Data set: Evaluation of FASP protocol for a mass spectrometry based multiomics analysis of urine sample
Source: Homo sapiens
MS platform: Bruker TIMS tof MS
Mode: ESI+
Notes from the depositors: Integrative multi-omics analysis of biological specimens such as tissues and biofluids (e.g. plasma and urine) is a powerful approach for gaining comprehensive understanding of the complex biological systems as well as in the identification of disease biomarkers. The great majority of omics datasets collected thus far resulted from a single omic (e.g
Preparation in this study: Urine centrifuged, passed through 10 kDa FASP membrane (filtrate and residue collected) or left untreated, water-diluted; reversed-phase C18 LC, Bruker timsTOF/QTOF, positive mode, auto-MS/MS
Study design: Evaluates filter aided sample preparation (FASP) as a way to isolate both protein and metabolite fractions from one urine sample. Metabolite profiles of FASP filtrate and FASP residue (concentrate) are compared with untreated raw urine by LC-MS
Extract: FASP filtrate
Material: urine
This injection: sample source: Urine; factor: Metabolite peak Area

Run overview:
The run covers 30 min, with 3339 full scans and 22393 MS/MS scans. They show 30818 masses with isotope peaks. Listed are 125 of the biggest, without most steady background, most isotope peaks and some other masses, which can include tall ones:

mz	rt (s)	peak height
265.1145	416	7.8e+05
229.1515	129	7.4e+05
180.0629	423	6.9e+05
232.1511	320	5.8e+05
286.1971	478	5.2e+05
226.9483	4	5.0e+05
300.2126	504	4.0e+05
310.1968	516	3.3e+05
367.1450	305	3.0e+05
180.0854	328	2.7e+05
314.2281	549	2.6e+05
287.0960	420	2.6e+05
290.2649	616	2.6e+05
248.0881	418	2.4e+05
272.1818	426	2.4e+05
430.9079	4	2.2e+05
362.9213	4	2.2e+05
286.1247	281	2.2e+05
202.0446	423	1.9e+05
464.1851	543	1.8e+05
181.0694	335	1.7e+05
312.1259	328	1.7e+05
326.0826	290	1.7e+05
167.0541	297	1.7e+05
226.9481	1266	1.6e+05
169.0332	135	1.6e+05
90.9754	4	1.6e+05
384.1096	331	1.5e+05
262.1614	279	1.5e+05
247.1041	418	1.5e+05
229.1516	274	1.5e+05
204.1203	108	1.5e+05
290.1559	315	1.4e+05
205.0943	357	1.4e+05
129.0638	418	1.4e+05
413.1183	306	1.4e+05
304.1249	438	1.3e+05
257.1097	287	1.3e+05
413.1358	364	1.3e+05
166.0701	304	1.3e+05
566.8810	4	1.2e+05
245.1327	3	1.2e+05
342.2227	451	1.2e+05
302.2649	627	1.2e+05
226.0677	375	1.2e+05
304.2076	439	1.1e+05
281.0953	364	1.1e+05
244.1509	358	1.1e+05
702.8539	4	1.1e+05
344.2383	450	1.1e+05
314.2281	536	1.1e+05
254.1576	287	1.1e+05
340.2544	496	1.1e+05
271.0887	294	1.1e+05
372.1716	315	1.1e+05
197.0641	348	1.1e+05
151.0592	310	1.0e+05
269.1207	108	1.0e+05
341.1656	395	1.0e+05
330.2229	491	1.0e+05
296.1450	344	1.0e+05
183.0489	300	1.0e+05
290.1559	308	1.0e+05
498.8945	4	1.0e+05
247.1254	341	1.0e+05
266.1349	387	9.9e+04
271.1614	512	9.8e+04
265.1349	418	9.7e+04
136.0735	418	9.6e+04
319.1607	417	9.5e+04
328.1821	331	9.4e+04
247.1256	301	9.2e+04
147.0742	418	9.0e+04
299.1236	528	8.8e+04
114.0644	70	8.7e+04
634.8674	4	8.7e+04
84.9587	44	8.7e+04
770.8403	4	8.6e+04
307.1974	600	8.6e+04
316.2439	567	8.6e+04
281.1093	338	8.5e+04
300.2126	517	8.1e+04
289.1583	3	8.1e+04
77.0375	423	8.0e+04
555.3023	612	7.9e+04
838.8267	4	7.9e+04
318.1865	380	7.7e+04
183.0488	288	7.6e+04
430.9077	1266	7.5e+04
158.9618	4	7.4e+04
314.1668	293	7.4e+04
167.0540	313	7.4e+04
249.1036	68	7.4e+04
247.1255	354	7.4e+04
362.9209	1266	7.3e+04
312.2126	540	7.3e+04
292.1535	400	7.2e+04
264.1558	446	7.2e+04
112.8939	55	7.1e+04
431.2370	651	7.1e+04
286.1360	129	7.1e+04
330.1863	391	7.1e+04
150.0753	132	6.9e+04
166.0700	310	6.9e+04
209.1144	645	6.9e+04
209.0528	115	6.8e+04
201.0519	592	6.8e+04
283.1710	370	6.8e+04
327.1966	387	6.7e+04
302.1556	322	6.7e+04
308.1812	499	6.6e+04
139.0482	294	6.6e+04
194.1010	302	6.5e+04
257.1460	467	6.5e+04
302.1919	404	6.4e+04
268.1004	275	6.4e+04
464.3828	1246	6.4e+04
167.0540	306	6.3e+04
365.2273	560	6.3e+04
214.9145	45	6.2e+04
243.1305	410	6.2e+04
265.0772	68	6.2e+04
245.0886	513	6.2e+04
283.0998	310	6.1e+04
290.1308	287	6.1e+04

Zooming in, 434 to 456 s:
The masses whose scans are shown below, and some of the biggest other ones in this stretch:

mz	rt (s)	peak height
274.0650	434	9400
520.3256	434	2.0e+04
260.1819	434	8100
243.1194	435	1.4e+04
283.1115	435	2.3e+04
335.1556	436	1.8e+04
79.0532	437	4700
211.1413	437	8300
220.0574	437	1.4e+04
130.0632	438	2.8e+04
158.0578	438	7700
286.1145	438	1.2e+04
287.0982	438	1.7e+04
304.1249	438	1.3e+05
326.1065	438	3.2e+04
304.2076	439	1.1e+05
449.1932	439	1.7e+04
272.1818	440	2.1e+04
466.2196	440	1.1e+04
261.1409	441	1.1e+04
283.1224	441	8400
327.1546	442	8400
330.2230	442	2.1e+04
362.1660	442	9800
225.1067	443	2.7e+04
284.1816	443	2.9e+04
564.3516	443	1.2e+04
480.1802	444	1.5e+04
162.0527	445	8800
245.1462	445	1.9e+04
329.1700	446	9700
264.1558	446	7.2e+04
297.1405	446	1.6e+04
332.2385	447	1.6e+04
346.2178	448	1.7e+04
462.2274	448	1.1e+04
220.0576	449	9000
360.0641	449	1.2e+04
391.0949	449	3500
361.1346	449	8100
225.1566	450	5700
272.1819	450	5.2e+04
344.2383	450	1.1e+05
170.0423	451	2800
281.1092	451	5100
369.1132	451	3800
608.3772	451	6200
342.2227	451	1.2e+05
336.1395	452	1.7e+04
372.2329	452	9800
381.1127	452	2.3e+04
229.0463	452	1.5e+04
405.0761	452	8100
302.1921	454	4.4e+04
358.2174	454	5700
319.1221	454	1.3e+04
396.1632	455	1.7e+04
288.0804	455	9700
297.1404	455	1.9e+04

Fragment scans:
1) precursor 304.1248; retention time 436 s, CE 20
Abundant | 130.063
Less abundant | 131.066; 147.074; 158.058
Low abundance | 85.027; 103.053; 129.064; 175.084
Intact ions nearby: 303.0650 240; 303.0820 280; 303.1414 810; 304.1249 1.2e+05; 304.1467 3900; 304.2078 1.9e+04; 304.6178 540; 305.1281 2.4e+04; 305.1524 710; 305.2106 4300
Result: [M+H]+ of C15H17N3O4, probably indol-3-ylacetylglutamine, NC(=O)CCC(NC(=O)Cc1c[nH]c2ccccc12)C(=O)O. Confidence 0.71.
Peak formulas, by exact mass: 175.084: C10H11N2O+ (*NC(=O)Cc1c[nH]c2ccccc12); 158.058: C10H8NO+ (*C(=O)Cc1c[nH]c2ccccc12); 147.074: C5H11N2O3+ (*NC(CCC(N)=O)C(=O)O); 130.063: C9H8N+ indolylmethyl (quinolinium); 85.027: C4H5O2+
Chance of each structure for C15H17N3O4 [M+H]+: indol-3-ylacetylglutamine, NC(=O)CCC(NC(=O)Cc1c[nH]c2ccccc12)C(=O)O 0.71; not listed 0.29

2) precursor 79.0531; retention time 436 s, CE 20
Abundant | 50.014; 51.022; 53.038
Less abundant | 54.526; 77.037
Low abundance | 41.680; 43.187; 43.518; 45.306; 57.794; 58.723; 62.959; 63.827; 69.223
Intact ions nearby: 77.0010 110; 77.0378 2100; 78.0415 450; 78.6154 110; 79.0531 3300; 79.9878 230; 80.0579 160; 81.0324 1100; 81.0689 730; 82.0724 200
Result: Composition C6H7+; not identified further. This scan alone may not settle the call. Confidence 0.98.
Peak formulas, by exact mass: 53.038: C4H5+ (C2H2 lost); 51.022: C4H3+ (C2H4 lost)

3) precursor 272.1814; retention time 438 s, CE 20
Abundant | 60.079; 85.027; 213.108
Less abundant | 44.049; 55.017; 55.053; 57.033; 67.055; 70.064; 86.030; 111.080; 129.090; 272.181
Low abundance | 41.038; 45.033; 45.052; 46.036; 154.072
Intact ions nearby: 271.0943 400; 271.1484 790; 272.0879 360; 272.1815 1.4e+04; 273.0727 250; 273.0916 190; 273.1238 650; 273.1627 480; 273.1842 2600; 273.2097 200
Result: Composition C14H26NO4+; not identified further. Confidence 1.00. Likely class: Fatty Acyls.
Peak formulas, by exact mass: 272.181: C14H26NO4+ precursor; 129.090: C7H13O2+; 111.080: C7H11O+; 85.027: C4H5O2+; 70.064: C4H8N+; 67.055: C5H7+; 60.079: C3H10N+; 57.033: C3H5O+; 55.053: C4H7+; 55.017: C3H3O+; 45.033: C2H5O+; 44.049: C2H6N+; 41.038: C3H5+

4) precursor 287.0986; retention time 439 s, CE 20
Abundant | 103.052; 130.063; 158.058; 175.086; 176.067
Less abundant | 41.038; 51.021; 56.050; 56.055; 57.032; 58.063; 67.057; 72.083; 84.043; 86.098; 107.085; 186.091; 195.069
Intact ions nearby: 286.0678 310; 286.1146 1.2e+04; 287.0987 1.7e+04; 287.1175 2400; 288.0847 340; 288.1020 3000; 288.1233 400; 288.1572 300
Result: Composition C15H15N2O4+; not identified further. This ion alone may not settle the call. Confidence 0.94.
Peak formulas, by exact mass: 186.091: C12H12NO+; 175.086: C10H11N2O+; 158.058: C10H8NO+; 130.063: C9H8N+; 107.085: C8H11+; 103.052: C8H7+; 84.043: C4H6NO+; 58.063: C3H8N+; 57.032: C3H5O+; 56.050: C3H6N+; 51.021: C4H3+; 41.038: C3H5+

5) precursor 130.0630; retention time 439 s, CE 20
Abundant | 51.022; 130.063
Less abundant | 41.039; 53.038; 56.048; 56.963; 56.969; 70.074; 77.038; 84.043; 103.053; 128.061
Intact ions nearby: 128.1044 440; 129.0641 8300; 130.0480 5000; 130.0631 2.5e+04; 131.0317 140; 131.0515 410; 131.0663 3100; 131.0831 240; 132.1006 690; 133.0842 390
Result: Comes out with scan 1, whose fragments include this mass, so it may be a piece broken off in the ion source. Without that clue: Composition C9H8N+; not identified further. Confidence 0.99.
Peak formulas, by exact mass: 103.053: C8H7+ (HCN lost); 77.038: C6H5+ (C3H3N lost); 53.038: C4H5+ (C5H3N lost); 51.022: C4H3+ (C5H5N lost); 41.039: C3H5+ (C6H3N lost)

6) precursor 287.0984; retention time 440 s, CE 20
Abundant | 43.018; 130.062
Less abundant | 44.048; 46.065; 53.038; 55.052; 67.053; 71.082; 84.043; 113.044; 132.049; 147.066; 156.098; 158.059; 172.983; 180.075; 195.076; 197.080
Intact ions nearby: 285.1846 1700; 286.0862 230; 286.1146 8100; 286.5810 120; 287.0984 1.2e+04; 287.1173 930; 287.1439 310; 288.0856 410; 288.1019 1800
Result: Composition C15H15N2O4+; not identified further. This ion alone may not settle the call. Confidence 0.90.
Peak formulas, by exact mass: 195.076: C9H11N2O3+ (C6H4O lost); 158.059: C10H8NO+; 84.043: C4H6NO+; 67.053: C5H7+; 55.052: C4H7+; 53.038: C4H5+; 46.065: C2H8N+; 44.048: C2H6N+; 43.018: C2H3O+

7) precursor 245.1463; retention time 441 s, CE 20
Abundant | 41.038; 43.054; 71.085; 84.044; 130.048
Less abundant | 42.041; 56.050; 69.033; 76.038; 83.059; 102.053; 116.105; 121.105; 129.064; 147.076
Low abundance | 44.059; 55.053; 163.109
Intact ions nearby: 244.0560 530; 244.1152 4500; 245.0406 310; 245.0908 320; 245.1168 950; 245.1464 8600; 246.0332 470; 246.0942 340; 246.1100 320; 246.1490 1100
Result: Likely formula C11H20N2O4 ([M+H]+, ion C11H21N2O4+). Confidence 0.97.
Peak formulas, by exact mass: 147.076: C5H11N2O3+ (C6H10O lost); 130.048: C5H8NO3+; 129.064: C5H9N2O2+; 116.105: C6H14NO+; 102.053: C4H8NO2+; 84.044: C4H6NO+; 83.059: C4H7N2+; 76.038: C2H6NO2+; 71.085: C5H11+; 69.033: C4H5O+; 56.050: C3H6N+; 55.053: C4H7+; 43.054: C3H7+; 41.038: C3H5+

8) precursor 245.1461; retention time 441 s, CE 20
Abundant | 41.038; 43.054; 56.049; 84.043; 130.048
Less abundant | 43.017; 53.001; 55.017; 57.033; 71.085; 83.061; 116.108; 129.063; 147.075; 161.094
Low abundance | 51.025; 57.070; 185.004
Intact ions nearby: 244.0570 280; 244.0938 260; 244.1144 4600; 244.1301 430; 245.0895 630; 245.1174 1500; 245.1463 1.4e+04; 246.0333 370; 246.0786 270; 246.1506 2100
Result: Likely formula C11H20N2O4 ([M+H]+, ion C11H21N2O4+). Confidence 0.97.
Peak formulas, by exact mass: 147.075: C5H11N2O3+ (C6H10O lost); 130.048: C5H8NO3+; 116.108: C6H14NO+; 84.043: C4H6NO+; 83.061: C4H7N2+; 71.085: C5H11+; 57.070: C4H9+; 57.033: C3H5O+; 56.049: C3H6N+; 55.017: C3H3O+; 53.001: C3HO+; 51.025: C4H3+; 43.054: C3H7+; 43.017: C2H3O+; 41.038: C3H5+

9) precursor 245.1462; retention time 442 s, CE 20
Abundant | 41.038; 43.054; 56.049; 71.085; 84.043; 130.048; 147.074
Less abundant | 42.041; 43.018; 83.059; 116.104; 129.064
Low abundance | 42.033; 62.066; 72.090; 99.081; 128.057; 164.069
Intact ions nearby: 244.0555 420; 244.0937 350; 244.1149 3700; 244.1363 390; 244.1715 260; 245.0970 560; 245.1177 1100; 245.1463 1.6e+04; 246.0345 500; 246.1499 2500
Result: Likely formula C11H20N2O4 ([M+H]+, ion C11H21N2O4+). Confidence 0.98. Likely class: Carboxylic acids and derivatives.
Peak formulas, by exact mass: 164.069: C9H10NO2+; 147.074: C5H11N2O3+ (C6H10O lost); 130.048: C5H8NO3+; 129.064: C5H9N2O2+; 99.081: C6H11O+; 84.043: C4H6NO+; 83.059: C4H7N2+; 71.085: C5H11+; 56.049: C3H6N+; 43.054: C3H7+; 43.018: C2H3O+; 42.033: C2H4N+; 41.038: C3H5+

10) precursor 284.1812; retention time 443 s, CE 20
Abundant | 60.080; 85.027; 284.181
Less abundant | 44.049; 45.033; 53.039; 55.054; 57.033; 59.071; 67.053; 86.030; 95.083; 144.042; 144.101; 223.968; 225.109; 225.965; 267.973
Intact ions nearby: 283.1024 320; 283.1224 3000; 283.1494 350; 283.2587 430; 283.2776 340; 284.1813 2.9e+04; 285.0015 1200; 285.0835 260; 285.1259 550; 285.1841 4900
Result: Composition C15H26NO4+; not identified further. Confidence 1.00.
Peak formulas, by exact mass: 284.181: C15H26NO4+ precursor; 225.109: C12H17O4+ (C3H9N lost); 144.101: C7H14NO2+; 144.042: C9H6NO+; 95.083: C7H11+; 85.027: C4H5O2+; 67.053: C5H7+; 60.080: C3H10N+; 57.033: C3H5O+; 55.054: C4H7+; 53.039: C4H5+; 45.033: C2H5O+; 44.049: C2H6N+

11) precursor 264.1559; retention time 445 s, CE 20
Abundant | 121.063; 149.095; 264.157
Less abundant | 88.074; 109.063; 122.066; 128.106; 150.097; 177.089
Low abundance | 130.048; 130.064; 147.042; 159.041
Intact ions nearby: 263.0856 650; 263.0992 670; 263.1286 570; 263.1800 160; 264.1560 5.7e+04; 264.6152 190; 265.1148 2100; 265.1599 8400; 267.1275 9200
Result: Likely formula C15H21NO3 ([M+H]+, ion C15H22NO3+). Confidence 0.94. Likely class: Organooxygen compounds.
Peak formulas, by exact mass: 264.157: C15H22NO3+ precursor; 177.089: C11H13O2+ (C4H9NO lost); 149.095: C10H13O+; 130.064: C9H8N+; 130.048: C5H8NO3+; 128.106: C7H14NO+; 121.063: C8H9O+; 109.063: C7H9O+; 88.074: C4H10NO+
Chance of each structure for C15H21NO3 [M+H]+: 1-(4-methoxyphenyl)-2-methyl-2-morpholin-4-ylpropan-1-one, COc1ccc(C(=O)C(C)(C)N2CCOCC2)cc1 0.49; 1-(3-methoxyphenyl)-2-methyl-2-morpholin-4-ylpropan-1-one, COc1cccc(C(=O)C(C)(C)N2CCOCC2)c1 0.26; not listed 0.25

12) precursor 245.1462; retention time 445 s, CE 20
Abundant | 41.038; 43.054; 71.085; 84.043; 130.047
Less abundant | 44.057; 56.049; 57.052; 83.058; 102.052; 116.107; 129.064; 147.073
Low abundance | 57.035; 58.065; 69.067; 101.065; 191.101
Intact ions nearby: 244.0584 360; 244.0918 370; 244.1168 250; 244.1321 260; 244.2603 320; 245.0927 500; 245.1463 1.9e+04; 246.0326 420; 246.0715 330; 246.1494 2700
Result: Likely formula C11H20N2O4 ([M+H]+, ion C11H21N2O4+). Confidence 0.98. Likely class: Carboxylic acids and derivatives.
Peak formulas, by exact mass: 191.101: C7H15N2O4+ (C4H6 lost); 129.064: C5H9N2O2+; 116.107: C6H14NO+; 84.043: C4H6NO+; 83.058: C4H7N2+; 71.085: C5H11+; 56.049: C3H6N+; 43.054: C3H7+; 41.038: C3H5+

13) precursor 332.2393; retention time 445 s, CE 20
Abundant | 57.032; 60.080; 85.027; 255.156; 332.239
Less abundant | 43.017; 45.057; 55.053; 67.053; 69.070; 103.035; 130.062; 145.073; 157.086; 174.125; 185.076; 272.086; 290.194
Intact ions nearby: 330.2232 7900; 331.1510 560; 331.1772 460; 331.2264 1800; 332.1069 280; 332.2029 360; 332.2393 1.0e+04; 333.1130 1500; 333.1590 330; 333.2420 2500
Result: Fragments are those of a acylcarnitine. Mass fits CAR 10:0;O, C17H33NO5, as [M+H]+.
Peak formulas, by exact mass: 332.239: C17H34NO5+ precursor; 290.194: C14H28NO5+ (C3H6 lost); 255.156: C14H23O4+; 157.086: C8H13O3+; 85.027: C4H5O2+; 69.070: C5H9+; 67.053: C5H7+; 60.080: C3H10N+; 57.032: C3H5O+; 55.053: C4H7+; 43.017: C2H3O+

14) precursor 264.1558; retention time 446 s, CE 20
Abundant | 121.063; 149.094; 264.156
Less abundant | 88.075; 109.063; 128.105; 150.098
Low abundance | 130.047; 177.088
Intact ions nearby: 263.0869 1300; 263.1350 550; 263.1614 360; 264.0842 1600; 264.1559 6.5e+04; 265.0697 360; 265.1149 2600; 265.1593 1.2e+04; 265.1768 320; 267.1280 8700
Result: Likely formula C15H21NO3 ([M+H]+, ion C15H22NO3+). Confidence 0.97. Likely class: Organooxygen compounds.
Peak formulas, by exact mass: 264.156: C15H22NO3+ precursor; 177.088: C11H13O2+ (C4H9NO lost); 149.094: C10H13O+; 128.105: C7H14NO+; 121.063: C8H9O+; 109.063: C7H9O+; 88.075: C4H10NO+
Chance of each structure for C15H21NO3 [M+H]+: 1-(4-methoxyphenyl)-2-methyl-2-morpholin-4-ylpropan-1-one, COc1ccc(C(=O)C(C)(C)N2CCOCC2)cc1 0.49; 1-(3-methoxyphenyl)-2-methyl-2-morpholin-4-ylpropan-1-one, COc1cccc(C(=O)C(C)(C)N2CCOCC2)c1 0.26; not listed 0.25

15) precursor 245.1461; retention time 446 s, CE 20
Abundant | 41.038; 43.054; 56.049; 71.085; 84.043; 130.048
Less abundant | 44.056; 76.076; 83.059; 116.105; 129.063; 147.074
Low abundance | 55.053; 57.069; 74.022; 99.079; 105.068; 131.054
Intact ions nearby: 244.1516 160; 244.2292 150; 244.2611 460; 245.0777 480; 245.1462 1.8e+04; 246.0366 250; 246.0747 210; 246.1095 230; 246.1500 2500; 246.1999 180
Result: Likely formula C11H20N2O4 ([M+H]+, ion C11H21N2O4+). Confidence 0.99.
Peak formulas, by exact mass: 147.074: C5H11N2O3+ (C6H10O lost); 130.048: C5H8NO3+; 116.105: C6H14NO+; 84.043: C4H6NO+; 83.059: C4H7N2+; 76.076: C3H10NO+; 74.022: C2H4NO2+; 71.085: C5H11+; 56.049: C3H6N+; 55.053: C4H7+; 43.054: C3H7+; 41.038: C3H5+

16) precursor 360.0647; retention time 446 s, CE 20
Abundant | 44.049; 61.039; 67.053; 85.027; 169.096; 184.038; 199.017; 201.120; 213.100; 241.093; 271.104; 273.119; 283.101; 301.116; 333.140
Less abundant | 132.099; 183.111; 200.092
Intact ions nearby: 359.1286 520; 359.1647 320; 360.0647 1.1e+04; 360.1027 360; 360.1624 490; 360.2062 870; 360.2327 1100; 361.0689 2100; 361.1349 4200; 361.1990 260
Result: Small ions: 44.049 C2H6N+.

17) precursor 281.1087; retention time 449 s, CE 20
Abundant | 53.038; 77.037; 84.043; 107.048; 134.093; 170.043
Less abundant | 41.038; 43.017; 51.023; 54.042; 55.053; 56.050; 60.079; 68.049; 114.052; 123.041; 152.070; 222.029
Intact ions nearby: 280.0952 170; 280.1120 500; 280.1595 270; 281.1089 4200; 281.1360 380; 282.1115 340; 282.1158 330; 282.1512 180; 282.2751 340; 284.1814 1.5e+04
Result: Formula candidates: C13H17N2O5+ 0.15. Small ions: 60.079 C3H10N+, 56.050 C3H6N+, 55.053 C4H7+, 43.017 C2H3O+, 41.038 C3H5+.

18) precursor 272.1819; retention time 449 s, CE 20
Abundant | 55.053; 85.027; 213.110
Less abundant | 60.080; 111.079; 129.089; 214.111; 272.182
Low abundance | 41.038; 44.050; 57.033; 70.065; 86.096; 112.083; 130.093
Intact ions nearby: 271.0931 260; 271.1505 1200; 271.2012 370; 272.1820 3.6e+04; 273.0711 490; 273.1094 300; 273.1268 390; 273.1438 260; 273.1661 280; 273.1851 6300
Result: Composition C14H26NO4+; not identified further. Confidence 1.00. Likely class: Fatty Acyls.
Peak formulas, by exact mass: 272.182: C14H26NO4+ precursor; 213.110: C11H17O4+ (C3H9N lost); 129.089: C7H13O2+; 111.079: C7H11O+; 86.096: C5H12N+; 85.027: C4H5O2+; 60.080: C3H10N+; 55.053: C4H7+

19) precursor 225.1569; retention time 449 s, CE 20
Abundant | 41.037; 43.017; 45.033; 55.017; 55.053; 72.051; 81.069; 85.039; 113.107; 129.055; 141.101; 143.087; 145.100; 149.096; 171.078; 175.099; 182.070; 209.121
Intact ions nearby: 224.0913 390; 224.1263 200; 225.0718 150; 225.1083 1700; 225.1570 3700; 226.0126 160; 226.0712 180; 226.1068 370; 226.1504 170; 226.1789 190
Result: Formula candidates: C12H21N2O2+ 0.63. Under C12H21N2O2+: assigned product ions: 149.096 C10H13O+, 145.100 C11H13+, 143.087 C11H11+, 141.101 C7H13N2O+, 113.107 C6H13N2+, 85.039 C3H5N2O+, 81.069 C6H9+, 55.053 C4H7+, 55.017 C3H3O+, 45.033 C2H5O+, 43.017 C2H3O+, 41.037 C3H5+.

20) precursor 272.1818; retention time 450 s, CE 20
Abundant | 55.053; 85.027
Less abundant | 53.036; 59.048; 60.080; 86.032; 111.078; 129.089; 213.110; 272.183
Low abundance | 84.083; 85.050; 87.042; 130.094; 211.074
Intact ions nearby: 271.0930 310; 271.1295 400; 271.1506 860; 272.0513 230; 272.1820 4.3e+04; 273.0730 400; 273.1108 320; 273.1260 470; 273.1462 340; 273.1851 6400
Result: Composition C14H26NO4+; not identified further. Confidence 1.00.
Peak formulas, by exact mass: 272.183: C14H26NO4+ precursor; 213.110: C11H17O4+ (C3H9N lost); 129.089: C7H13O2+; 111.078: C7H11O+; 85.027: C4H5O2+; 60.080: C3H10N+; 59.048: C3H7O+; 55.053: C4H7+

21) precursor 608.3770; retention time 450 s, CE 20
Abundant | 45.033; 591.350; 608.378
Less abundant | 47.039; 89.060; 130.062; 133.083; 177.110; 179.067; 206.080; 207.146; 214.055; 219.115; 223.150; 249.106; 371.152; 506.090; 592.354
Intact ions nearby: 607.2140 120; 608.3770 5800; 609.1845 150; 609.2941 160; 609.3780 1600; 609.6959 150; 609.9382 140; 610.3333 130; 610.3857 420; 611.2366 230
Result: [M+NH4]+ of C26H54O14, probably HO-PEG13-OH, OCCOCCOCCOCCOCCOCCOCCOCCOCCOCCOCCOCCOCCO. This scan alone may not settle the call. Confidence 0.77.
Peak formulas, by exact mass: 608.378: C26H58NO14+ precursor; 591.350: C26H55O14+ (NH3 lost); 219.115: C17H15+; 214.055: C5H12NO8+; 206.080: C11H12NO3+; 177.110: C8H17O4+ (*CCOCCOCCOCCO); 89.060: C4H9O2+ (*CCOCCO); 45.033: C2H5O+
Chance of each structure for C26H54O14 [M+NH4]+: HO-PEG13-OH, OCCOCCOCCOCCOCCOCCOCCOCCOCCOCCOCCOCCOCCO 0.77; not listed 0.23

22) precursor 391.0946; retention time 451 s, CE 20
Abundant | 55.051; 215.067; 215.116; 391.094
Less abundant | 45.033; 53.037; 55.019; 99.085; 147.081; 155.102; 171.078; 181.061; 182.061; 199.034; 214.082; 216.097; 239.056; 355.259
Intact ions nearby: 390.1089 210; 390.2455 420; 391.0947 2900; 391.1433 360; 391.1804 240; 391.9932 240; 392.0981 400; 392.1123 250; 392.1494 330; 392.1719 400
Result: Composition C17H20NaO9+; not identified further. This ion alone may not settle the call.

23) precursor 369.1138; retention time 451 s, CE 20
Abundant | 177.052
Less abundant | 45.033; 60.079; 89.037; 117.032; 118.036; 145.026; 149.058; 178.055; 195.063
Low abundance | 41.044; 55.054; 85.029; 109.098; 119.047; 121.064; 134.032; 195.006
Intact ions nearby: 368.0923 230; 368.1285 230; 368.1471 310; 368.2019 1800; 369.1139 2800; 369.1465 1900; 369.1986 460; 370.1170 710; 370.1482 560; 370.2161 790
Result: [M+H]+ of C17H20O9; best candidate, uncertain: 3-O-Feruloylquinic acid, COc1cc(C=CC(=O)OC2CC(O)(C(=O)O)CC(O)C2O)ccc1O. Confidence 0.57. The spectrum may be mixed.
Peak formulas, by exact mass: 195.063: C10H11O4+; 177.052: C10H9O3+; 149.058: C9H9O2+; 145.026: C9H5O2+; 121.064: C8H9O+; 119.047: C8H7O+; 117.032: C8H5O+; 89.037: C7H5+; 55.054: C4H7+; 45.033: C2H5O+
Chance of each structure for C17H20O9 [M+H]+: 3-O-Feruloylquinic acid, COc1cc(C=CC(=O)OC2CC(O)(C(=O)O)CC(O)C2O)ccc1O 0.57; COc1ccc(C=CC(=O)OC2C(O)CC(O)(C(=O)O)CC2O)cc1O 0.07; COc1ccc(C=CC(=O)OC2CC(O)(C(=O)O)CC(O)C2O)cc1O 0.05; 4-Feruloylquinic acid, COc1cc(C=CC(=O)OC2C(O)CC(O)(C(=O)O)CC2O)ccc1O 0.04; COc1cc(C=CC(=O)OC2CC(O)(OC=O)CC(O)C2O)ccc1O 0.03; not listed 0.24

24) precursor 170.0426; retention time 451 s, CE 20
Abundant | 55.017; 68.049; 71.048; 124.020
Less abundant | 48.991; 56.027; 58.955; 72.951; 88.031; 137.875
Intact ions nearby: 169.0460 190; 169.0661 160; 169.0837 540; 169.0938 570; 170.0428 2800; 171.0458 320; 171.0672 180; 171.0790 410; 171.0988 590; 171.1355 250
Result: Best ion formula, uncertain: C5H9NNaO4+. This ion alone may not settle the call. Confidence 0.75.
Peak formulas, by exact mass: 71.048: C4H7O+ (CH2NNaO3 lost); 68.049: C4H6N+

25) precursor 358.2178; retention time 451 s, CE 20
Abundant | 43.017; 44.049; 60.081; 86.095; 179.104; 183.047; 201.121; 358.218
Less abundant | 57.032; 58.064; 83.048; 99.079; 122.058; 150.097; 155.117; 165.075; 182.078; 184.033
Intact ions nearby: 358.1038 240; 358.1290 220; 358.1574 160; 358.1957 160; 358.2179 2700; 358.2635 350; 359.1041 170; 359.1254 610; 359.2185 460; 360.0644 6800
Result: Small ions: 86.095 C5H12N+, 60.081 C3H10N+, 58.064 C3H8N+, 57.032 C3H5O+, 44.049 C2H6N+, 43.017 C2H3O+.

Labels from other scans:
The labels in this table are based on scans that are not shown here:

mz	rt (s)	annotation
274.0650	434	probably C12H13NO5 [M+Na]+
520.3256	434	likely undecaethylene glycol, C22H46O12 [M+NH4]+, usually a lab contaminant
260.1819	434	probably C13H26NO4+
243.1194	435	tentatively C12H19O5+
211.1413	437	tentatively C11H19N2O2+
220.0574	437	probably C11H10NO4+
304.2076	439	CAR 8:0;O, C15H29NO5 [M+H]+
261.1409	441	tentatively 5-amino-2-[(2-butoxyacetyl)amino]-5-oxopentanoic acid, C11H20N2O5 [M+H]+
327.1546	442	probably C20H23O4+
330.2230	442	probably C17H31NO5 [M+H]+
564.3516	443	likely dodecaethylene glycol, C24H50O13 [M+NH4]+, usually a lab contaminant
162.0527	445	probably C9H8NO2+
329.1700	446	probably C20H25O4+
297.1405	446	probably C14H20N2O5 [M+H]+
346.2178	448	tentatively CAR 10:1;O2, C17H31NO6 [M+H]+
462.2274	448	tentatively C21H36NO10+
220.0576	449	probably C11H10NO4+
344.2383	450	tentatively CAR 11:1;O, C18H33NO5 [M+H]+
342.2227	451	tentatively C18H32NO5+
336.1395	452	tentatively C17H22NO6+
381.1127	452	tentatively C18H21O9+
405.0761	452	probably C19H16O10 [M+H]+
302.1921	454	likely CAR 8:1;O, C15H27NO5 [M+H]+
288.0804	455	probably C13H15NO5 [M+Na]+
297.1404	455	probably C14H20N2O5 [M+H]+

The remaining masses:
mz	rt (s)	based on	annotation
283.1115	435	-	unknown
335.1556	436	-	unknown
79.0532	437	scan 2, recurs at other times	probably C6H7+ (perhaps background, or a peak's tail)
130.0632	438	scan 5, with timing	C9H8N+, probably an in-source fragment of the molecule that gives 304.1249 (likely indol-3-ylacetylglutamine)
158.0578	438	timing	probably an in-source fragment of the molecule that gives 287.0982 (C15H15N2O4+)
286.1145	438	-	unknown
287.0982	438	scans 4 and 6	probably C15H15N2O4+
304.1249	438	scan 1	likely indol-3-ylacetylglutamine, C15H17N3O4 [M+H]+
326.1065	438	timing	probably [M+Na]+ of the molecule that gives 304.1249 (likely indol-3-ylacetylglutamine)
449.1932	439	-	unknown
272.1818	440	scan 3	C14H26NO4+
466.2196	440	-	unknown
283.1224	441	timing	probably [M+Na]+ of the molecule that gives 261.1409 (C11H20N2O5)
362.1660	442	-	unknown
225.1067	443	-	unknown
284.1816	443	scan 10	C15H26NO4+
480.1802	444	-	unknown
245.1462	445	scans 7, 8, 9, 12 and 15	probably C11H20N2O4 [M+H]+
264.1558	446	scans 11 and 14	probably C15H21NO3 [M+H]+
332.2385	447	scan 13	CAR 10:0;O, C17H33NO5 [M+H]+
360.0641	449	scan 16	unknown
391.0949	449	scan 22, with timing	probably [M+Na]+ of the molecule that gives 369.1132 (tentatively 3-O-Feruloylquinic acid)
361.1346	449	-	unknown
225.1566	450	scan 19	unknown
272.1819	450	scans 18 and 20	C14H26NO4+
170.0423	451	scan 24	tentatively C5H9NNaO4+
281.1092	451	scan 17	unknown
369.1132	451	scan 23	tentatively 3-O-Feruloylquinic acid, C17H20O9 [M+H]+ (the spectrum may be mixed)
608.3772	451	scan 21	likely HO-PEG13-OH, C26H54O14 [M+NH4]+, usually a lab contaminant
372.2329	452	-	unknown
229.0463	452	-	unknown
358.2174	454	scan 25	unknown
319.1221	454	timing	probably [M+Na]+ of the molecule that gives 297.1404 (C14H20N2O5)
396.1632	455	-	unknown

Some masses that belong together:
- At 438 s, 3 masses probably come from one molecule, likely indol-3-ylacetylglutamine (C15H17N3O4): 304.1249 [M+H]+, 326.1065 [M+Na]+ and 130.0632 fragment.
- At 441 s, 2 masses probably come from one molecule, tentatively 5-amino-2-[(2-butoxyacetyl)amino]-5-oxopentanoic acid (C11H20N2O5): 261.1409 [M+H]+ and 283.1224 [M+Na]+.
- At 451 s, 2 masses probably come from one molecule, tentatively 3-O-Feruloylquinic acid (C17H20O9): 369.1132 [M+H]+ and 391.0949 [M+Na]+.
- At 455 s, 2 masses probably come from one molecule, C14H20N2O5: 297.1404 [M+H]+ and 319.1221 [M+Na]+.